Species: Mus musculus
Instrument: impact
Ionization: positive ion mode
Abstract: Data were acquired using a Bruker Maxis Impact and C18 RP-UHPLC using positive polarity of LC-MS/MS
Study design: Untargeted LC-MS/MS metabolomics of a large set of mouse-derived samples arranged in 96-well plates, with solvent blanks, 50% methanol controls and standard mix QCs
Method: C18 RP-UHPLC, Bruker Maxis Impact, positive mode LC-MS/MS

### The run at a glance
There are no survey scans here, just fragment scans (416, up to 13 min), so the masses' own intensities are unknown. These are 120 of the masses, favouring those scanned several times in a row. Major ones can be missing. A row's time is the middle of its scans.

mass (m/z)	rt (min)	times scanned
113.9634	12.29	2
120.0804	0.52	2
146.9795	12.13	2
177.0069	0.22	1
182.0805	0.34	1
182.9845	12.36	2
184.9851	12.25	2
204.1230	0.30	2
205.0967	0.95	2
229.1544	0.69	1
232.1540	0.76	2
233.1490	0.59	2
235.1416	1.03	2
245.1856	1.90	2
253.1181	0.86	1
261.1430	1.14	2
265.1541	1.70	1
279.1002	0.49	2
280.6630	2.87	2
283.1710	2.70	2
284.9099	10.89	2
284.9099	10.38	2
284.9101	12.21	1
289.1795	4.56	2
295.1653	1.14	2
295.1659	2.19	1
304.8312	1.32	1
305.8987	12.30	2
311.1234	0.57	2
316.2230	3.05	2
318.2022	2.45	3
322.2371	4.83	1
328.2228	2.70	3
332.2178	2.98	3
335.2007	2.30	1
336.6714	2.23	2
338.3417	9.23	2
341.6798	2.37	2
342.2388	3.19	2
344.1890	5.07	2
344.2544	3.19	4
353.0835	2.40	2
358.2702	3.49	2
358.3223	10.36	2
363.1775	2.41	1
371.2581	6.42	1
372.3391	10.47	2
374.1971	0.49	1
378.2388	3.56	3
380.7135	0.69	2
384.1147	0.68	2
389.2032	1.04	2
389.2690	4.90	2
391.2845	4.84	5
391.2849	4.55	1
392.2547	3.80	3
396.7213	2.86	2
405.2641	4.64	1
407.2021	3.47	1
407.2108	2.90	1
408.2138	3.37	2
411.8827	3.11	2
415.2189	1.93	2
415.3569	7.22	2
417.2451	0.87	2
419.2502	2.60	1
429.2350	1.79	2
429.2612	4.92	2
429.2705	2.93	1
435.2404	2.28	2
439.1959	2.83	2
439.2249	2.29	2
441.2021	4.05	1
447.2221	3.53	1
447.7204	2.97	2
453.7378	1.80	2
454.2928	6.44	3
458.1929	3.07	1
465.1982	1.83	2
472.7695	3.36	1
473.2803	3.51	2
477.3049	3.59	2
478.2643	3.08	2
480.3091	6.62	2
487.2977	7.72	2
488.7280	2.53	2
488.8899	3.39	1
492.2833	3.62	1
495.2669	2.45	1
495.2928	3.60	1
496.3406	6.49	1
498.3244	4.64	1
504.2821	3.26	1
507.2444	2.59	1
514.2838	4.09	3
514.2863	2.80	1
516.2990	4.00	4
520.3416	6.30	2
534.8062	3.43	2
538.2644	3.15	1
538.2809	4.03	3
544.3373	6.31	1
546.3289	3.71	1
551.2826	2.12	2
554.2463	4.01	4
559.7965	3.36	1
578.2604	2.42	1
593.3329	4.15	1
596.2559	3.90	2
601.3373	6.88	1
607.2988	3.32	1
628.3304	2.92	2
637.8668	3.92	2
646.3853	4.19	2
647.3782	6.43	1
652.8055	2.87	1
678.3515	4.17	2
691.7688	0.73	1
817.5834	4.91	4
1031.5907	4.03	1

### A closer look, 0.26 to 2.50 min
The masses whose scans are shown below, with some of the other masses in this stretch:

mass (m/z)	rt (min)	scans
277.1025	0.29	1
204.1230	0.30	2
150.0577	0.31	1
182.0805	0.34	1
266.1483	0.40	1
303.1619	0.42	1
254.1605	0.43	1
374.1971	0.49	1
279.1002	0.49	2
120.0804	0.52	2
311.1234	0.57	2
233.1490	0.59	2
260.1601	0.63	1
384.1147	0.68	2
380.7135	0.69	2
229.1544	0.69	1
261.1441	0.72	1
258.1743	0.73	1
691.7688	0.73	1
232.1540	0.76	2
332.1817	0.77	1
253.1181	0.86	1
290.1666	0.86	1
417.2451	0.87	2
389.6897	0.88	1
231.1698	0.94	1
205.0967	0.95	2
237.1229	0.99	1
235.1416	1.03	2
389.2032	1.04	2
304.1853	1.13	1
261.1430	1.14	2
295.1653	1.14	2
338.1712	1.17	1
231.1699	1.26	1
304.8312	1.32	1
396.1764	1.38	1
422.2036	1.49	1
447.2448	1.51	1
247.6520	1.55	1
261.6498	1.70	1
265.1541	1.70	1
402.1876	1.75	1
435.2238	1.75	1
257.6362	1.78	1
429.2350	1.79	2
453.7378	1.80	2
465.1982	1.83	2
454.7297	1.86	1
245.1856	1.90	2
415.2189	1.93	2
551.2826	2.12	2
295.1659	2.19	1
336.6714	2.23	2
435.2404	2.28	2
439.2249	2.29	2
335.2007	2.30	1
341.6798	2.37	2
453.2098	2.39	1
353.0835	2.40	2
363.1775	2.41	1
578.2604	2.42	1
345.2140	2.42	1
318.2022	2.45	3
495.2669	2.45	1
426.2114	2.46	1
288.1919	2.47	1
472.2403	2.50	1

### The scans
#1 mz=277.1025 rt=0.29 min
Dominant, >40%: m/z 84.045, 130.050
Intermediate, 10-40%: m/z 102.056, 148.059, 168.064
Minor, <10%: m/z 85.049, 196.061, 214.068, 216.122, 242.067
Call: [M+H]+ of C10H16N2O7; a weak lead is .gamma.-Glutamyl-L-glutamic Acid, NC(CCC(=O)NC(CCC(=O)O)C(=O)O)C(=O)O or something close to it. Estimated probability 0.55. Likely class: Carboxylic acids and derivatives. A better scan would help confirm this.
Candidates for C10H16N2O7 [M+H]+, with the chance of each:
- .gamma.-Glutamyl-L-glutamic Acid, NC(CCC(=O)NC(CCC(=O)O)C(=O)O)C(=O)O (0.20)
- 2-[(4-amino-1-carboxy-4-oxobutyl)amino]pentanedioic acid, NC(=O)CCC(NC(CCC(=O)O)C(=O)O)C(=O)O (0.09)
- not listed (0.71)

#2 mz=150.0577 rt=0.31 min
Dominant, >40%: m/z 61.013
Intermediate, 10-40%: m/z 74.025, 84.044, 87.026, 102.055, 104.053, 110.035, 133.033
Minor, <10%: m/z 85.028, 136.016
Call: Assigned ions: 104.053 C4H10NS+, 102.055 C4H8NO2+, 87.026 C4H7S+, 84.044 C4H6NO+. Composition C5H12NO2S+; not identified further. Some main peaks are unassigned, so the spectrum may be mixed.

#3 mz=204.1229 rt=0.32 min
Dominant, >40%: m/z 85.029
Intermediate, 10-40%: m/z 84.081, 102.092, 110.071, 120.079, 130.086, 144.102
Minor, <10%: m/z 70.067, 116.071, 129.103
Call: Composition C9H18NO4+; not identified further. A better scan would help confirm this. Estimated probability 0.98.

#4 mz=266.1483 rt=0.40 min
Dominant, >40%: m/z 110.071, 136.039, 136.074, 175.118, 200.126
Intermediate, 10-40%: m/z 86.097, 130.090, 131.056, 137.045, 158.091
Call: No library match. No formula scored well. By mass alone: 110.071 C5H8N3+.

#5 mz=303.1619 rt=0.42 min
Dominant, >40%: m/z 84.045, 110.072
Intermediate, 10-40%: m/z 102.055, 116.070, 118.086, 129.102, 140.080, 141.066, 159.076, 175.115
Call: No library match. No formula scored well. By mass alone: 129.102 C6H13N2O+, 118.086 C5H12NO2+, 116.070 C5H10NO2+, 102.055 C4H8NO2+.

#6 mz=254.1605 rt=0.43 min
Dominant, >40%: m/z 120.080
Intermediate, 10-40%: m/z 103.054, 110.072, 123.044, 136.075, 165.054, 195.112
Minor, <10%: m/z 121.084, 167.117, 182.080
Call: [M+H]+ of C11H19N5O2; a weak lead is Verpacamide A, NC(N)=NCCCC1NC(=O)C2CCCN2C1=O or something close to it. A better scan would help confirm this. Estimated probability 0.53.

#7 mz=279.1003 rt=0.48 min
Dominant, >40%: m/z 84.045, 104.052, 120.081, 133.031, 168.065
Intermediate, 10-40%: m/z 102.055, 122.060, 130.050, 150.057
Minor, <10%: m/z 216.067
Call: Assigned ions: 133.031 C5H9O2S+, 84.045 C4H6NO+. Likely gamma-Glutamylmethionine, CSCCC(NC(=O)CCC(N)C(=O)O)C(=O)O (C10H18N2O5S, [M+H]+). Estimated probability 0.78. Likely class: Carboxylic acids and derivatives.
Candidates for C10H18N2O5S [M+H]+, with the chance of each:
- gamma-Glutamylmethionine, CSCCC(NC(=O)CCC(N)C(=O)O)C(=O)O (0.78)
- not listed (0.22)

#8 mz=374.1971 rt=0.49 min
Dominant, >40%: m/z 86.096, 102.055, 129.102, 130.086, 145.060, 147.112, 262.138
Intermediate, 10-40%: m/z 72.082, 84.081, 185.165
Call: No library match. No formula scored well. By mass alone: 147.112 C6H15N2O2+, 130.086 C6H12NO2+, 129.102 C6H13N2O+, 102.055 C4H8NO2+, 86.096 C5H12N+.

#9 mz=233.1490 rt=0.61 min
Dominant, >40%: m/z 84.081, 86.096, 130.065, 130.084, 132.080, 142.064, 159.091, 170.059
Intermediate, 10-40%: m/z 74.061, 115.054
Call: C10H21N2O4+; most likely C10H20N2O4 as [M+H]+. No structure assigned. Estimated probability 0.79. Likely class: Carboxylic acids and derivatives. A better scan would help confirm this.

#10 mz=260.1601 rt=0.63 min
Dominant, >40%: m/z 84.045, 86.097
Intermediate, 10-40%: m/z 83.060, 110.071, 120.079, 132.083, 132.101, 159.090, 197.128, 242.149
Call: C11H22N3O4+; most likely C11H21N3O4 as [M+H]+. No structure assigned. Estimated probability 0.89. Likely class: Carboxylic acids and derivatives. A better scan would help confirm this.
Candidates for C11H21N3O4 [M+H]+, with the chance of each:
- Gln-Ile, CCC(C)C(NC(=O)C(N)CCC(N)=O)C(=O)O (0.08)
- Gln-Leu, CC(C)CC(NC(=O)C(N)CCC(N)=O)C(=O)O (0.05)
- not listed (0.87)

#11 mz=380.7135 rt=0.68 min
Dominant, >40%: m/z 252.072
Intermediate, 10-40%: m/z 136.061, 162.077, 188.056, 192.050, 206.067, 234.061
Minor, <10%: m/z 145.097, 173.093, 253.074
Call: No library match. No formula scored well. By mass alone: 145.097 C6H13N2O2+, 136.061 C5H6N5+.

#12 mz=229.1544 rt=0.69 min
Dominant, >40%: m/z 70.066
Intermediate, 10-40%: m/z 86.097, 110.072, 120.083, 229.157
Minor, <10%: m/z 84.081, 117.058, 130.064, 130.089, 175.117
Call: Fragments: 130.064 C9H8N+, 84.081 C5H10N+. C11H21N2O3+; most likely C11H20N2O3 as [M+H]+. No structure assigned.

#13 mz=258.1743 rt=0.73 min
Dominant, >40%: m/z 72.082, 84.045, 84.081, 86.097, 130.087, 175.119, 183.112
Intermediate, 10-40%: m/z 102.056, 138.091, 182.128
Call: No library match. No formula scored well.

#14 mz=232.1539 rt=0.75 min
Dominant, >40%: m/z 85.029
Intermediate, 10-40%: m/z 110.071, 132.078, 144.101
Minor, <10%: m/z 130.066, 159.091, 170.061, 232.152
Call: Assigned product ions: 144.101 C7H14NO2+, 85.029 C4H5O2+. Tentative composition C11H22NO4+. Estimated probability 0.89.

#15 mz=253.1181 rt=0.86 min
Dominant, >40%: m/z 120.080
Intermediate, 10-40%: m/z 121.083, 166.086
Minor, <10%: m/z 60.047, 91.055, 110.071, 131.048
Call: Peaks explained: 166.086 C9H12NO2+, 131.048 C9H7O+, 91.055 C7H7+. [M+H]+ of C12H16N2O4; a weak lead is Ser-phe, NC(CO)C(=O)NC(Cc1ccccc1)C(=O)O or something close to it. Estimated probability 0.67. Likely class: Carboxylic acids and derivatives.

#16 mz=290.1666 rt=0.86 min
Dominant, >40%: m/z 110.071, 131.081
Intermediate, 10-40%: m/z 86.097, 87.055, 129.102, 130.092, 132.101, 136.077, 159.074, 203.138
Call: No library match. No formula scored well. By mass alone: 129.102 C6H13N2O+, 110.071 C5H8N3+, 87.055 C3H7N2O+.

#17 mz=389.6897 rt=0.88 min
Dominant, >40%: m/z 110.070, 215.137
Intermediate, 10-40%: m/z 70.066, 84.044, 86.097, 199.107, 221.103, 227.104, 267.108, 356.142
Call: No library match. No formula scored well. By mass alone: 84.044 C4H6NO+.

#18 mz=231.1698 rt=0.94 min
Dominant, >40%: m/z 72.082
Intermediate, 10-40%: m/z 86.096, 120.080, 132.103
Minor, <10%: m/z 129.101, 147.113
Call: Composition C11H23N2O3+; not identified further. A better scan would help confirm this.

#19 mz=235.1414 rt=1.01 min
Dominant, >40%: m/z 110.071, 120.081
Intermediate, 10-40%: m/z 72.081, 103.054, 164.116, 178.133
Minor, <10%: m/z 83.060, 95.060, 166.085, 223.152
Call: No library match. No formula scored well. By mass alone: 95.060 C5H7N2+, 83.060 C4H7N2+.

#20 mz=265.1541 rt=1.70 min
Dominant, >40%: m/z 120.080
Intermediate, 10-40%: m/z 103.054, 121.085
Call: [M+H]+ of C14H20N2O3; probably Phenylalanylvaline, CC(C)C(NC(=O)C(N)Cc1ccccc1)C(=O)O or a near isomer. Estimated probability 0.77. Likely class: Carboxylic acids and derivatives.

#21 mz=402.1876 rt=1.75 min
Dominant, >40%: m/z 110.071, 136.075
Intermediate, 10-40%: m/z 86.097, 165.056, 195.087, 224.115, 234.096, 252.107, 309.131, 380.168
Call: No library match. No formula scored well. By mass alone: 136.075 C8H10NO+, 110.071 C5H8N3+.

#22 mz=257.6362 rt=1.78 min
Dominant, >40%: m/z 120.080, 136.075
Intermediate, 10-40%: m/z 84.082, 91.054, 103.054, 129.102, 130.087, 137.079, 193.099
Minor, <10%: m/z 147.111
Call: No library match. No formula scored well.

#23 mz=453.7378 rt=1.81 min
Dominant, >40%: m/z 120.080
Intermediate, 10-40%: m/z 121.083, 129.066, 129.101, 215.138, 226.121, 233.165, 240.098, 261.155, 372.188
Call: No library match. No formula scored well. By mass alone: 129.066 C5H9N2O2+.

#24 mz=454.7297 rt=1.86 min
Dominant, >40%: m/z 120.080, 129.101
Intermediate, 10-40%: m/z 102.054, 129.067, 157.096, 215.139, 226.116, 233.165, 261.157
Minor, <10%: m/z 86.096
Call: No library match. No formula scored well. By mass alone: 157.096 C7H13N2O2+, 102.054 C4H8NO2+, 86.096 C5H12N+.

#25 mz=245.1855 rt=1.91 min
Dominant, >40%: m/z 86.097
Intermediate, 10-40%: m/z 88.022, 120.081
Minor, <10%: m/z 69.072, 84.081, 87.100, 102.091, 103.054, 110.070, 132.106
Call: Peaks explained: 102.091 C5H12NO+, 86.097 C5H12N+. [M+H]+ of C12H24N2O3; a weak lead is Leucylleucine, CC(C)CC(N)C(=O)NC(CC(C)C)C(=O)O or something close to it. Estimated probability 0.63. Likely class: Carboxylic acids and derivatives.
Candidates for C12H24N2O3 [M+H]+, with the chance of each:
- Leucylleucine, CC(C)CC(N)C(=O)NC(CC(C)C)C(=O)O (0.11)
- Isoleucylisoleucine, CCC(C)C(N)C(=O)NC(C(=O)O)C(C)CC (0.06)
- H-Leu-Ile-OH, CCC(C)C(NC(=O)C(N)CC(C)C)C(=O)O (0.06)
- H-Ile-Leu-OH, CCC(C)C(N)C(=O)NC(CC(C)C)C(=O)O (0.03)
- not listed (0.74)

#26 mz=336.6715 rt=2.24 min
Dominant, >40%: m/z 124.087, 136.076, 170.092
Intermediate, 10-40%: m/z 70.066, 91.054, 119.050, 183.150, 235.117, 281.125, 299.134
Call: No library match. No formula scored well. By mass alone: 136.076 C8H10NO+, 124.087 C6H10N3+, 91.054 C7H7+.

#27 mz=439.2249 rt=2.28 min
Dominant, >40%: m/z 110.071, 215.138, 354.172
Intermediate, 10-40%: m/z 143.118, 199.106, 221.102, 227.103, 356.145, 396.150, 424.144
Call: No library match. No formula scored well. By mass alone: 143.118 C7H15N2O+, 110.071 C5H8N3+.

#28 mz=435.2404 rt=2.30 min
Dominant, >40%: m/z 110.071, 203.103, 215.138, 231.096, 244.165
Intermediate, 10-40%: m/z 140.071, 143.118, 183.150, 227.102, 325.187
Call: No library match. No formula scored well. By mass alone: 143.118 C7H15N2O+, 140.071 C7H10NO2+, 110.071 C5H8N3+.

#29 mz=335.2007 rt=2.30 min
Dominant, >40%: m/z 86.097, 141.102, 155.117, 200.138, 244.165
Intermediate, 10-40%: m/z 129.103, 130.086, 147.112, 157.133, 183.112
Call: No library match. No formula scored well. By mass alone: 157.133 C8H17N2O+, 147.112 C6H15N2O2+, 141.102 C7H13N2O+, 130.086 C6H12NO2+.

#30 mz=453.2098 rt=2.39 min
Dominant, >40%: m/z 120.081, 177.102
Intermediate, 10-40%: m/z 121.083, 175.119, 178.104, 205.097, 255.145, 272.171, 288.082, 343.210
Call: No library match. No formula scored well.

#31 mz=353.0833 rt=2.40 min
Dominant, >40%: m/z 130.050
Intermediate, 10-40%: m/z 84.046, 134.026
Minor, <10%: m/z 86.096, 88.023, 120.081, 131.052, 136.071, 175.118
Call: Fragment formulas: 134.026 C4H8NO2S+, 130.050 C5H8NO3+, 86.096 C5H12N+. Tentative composition C12H21N2O6S2+. Estimated probability 0.62.
Candidates for C12H20N2O6S2 [M+H]+, with the chance of each:
- CSCSCC(NC(=O)CCC(NC(C)=O)C(=O)O)C(=O)O (in silico) (0.10)
- not listed (0.90)

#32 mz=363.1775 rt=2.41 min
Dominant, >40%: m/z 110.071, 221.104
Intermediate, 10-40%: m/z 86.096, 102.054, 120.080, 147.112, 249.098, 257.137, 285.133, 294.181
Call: Fragment formulas: 285.133 C15H17N4O2+, 249.098 C11H13N4O3+, 147.112 C6H15N2O2+, 110.071 C5H8N3+, 102.054 C4H8NO2+, 86.096 C5H12N+. [M+H]+ of C16H22N6O4; probably Thyrotropin releasing hormone, NC(=O)C1CCCN1C(=O)C(Cc1cnc[nH]1)NC(=O)C1CCC(=O)N1 or a near isomer. Estimated probability 0.74. Likely class: Polypeptides.

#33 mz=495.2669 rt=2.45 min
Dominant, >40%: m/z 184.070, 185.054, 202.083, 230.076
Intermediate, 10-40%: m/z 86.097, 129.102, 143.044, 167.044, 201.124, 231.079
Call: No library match. No formula scored well. By mass alone: 129.102 C6H13N2O+.

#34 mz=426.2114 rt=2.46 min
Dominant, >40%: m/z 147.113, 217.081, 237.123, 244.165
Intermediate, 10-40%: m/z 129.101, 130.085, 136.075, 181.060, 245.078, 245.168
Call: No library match. No formula scored well. By mass alone: 147.113 C6H15N2O2+.

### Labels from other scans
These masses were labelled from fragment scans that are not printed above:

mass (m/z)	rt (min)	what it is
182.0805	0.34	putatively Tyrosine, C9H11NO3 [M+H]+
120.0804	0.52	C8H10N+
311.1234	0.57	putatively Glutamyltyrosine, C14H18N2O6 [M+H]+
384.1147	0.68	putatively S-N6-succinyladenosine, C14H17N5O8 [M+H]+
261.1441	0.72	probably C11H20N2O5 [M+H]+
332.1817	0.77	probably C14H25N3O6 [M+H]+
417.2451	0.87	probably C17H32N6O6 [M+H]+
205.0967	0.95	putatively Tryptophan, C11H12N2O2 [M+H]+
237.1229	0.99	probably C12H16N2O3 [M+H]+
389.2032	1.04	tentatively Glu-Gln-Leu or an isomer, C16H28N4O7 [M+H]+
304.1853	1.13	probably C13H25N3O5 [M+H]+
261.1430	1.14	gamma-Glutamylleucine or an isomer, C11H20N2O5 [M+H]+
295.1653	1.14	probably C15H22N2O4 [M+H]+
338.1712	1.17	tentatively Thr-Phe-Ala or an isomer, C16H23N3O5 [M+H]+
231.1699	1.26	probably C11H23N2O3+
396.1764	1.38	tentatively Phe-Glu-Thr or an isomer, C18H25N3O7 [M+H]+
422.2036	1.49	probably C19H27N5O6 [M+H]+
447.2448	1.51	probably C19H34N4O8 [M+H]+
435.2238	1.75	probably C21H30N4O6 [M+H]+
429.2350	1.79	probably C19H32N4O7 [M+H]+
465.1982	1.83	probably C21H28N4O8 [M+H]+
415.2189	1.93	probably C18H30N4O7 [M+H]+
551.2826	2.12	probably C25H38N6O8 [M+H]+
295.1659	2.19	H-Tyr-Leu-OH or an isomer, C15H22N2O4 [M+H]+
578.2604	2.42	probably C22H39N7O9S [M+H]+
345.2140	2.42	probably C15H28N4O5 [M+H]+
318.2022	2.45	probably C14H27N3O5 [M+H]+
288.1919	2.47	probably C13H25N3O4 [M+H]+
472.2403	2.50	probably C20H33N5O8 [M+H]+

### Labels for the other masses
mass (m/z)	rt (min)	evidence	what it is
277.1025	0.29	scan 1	tentatively .gamma.-Glutamyl-L-glutamic Acid or an isomer, C10H16N2O7 [M+H]+
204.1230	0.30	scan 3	probably C9H18NO4+
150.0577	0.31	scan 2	probably C5H12NO2S+ (the spectrum may be mixed)
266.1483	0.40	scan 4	not assigned
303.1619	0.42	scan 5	not assigned
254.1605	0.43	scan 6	tentatively Verpacamide A or an isomer, C11H19N5O2 [M+H]+
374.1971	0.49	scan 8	not assigned
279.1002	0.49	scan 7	likely gamma-Glutamylmethionine, C10H18N2O5S [M+H]+
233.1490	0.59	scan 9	probably C10H20N2O4 [M+H]+
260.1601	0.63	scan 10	probably C11H21N3O4 [M+H]+
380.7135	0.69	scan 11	not assigned
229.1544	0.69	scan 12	probably C11H20N2O3 [M+H]+
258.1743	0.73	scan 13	not assigned
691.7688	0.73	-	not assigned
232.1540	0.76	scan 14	tentatively C11H22NO4+
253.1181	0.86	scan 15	tentatively Ser-phe or an isomer, C12H16N2O4 [M+H]+
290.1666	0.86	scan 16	not assigned
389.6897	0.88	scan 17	not assigned
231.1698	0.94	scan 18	probably C11H23N2O3+
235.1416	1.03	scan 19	not assigned
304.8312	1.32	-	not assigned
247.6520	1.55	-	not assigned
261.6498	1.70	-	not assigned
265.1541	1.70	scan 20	likely Phenylalanylvaline or an isomer, C14H20N2O3 [M+H]+
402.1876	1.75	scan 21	not assigned
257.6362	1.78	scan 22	not assigned
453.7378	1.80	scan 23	not assigned
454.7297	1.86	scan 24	not assigned
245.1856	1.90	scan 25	tentatively Leucylleucine or an isomer, C12H24N2O3 [M+H]+
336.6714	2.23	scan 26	not assigned
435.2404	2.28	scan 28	not assigned
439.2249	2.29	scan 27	not assigned
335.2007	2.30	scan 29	not assigned
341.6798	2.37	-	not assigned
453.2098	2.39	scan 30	not assigned
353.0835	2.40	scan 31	tentatively C12H21N2O6S2+
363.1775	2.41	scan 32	likely Thyrotropin releasing hormone or an isomer, C16H22N6O4 [M+H]+
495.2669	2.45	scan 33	not assigned
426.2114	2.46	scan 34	not assigned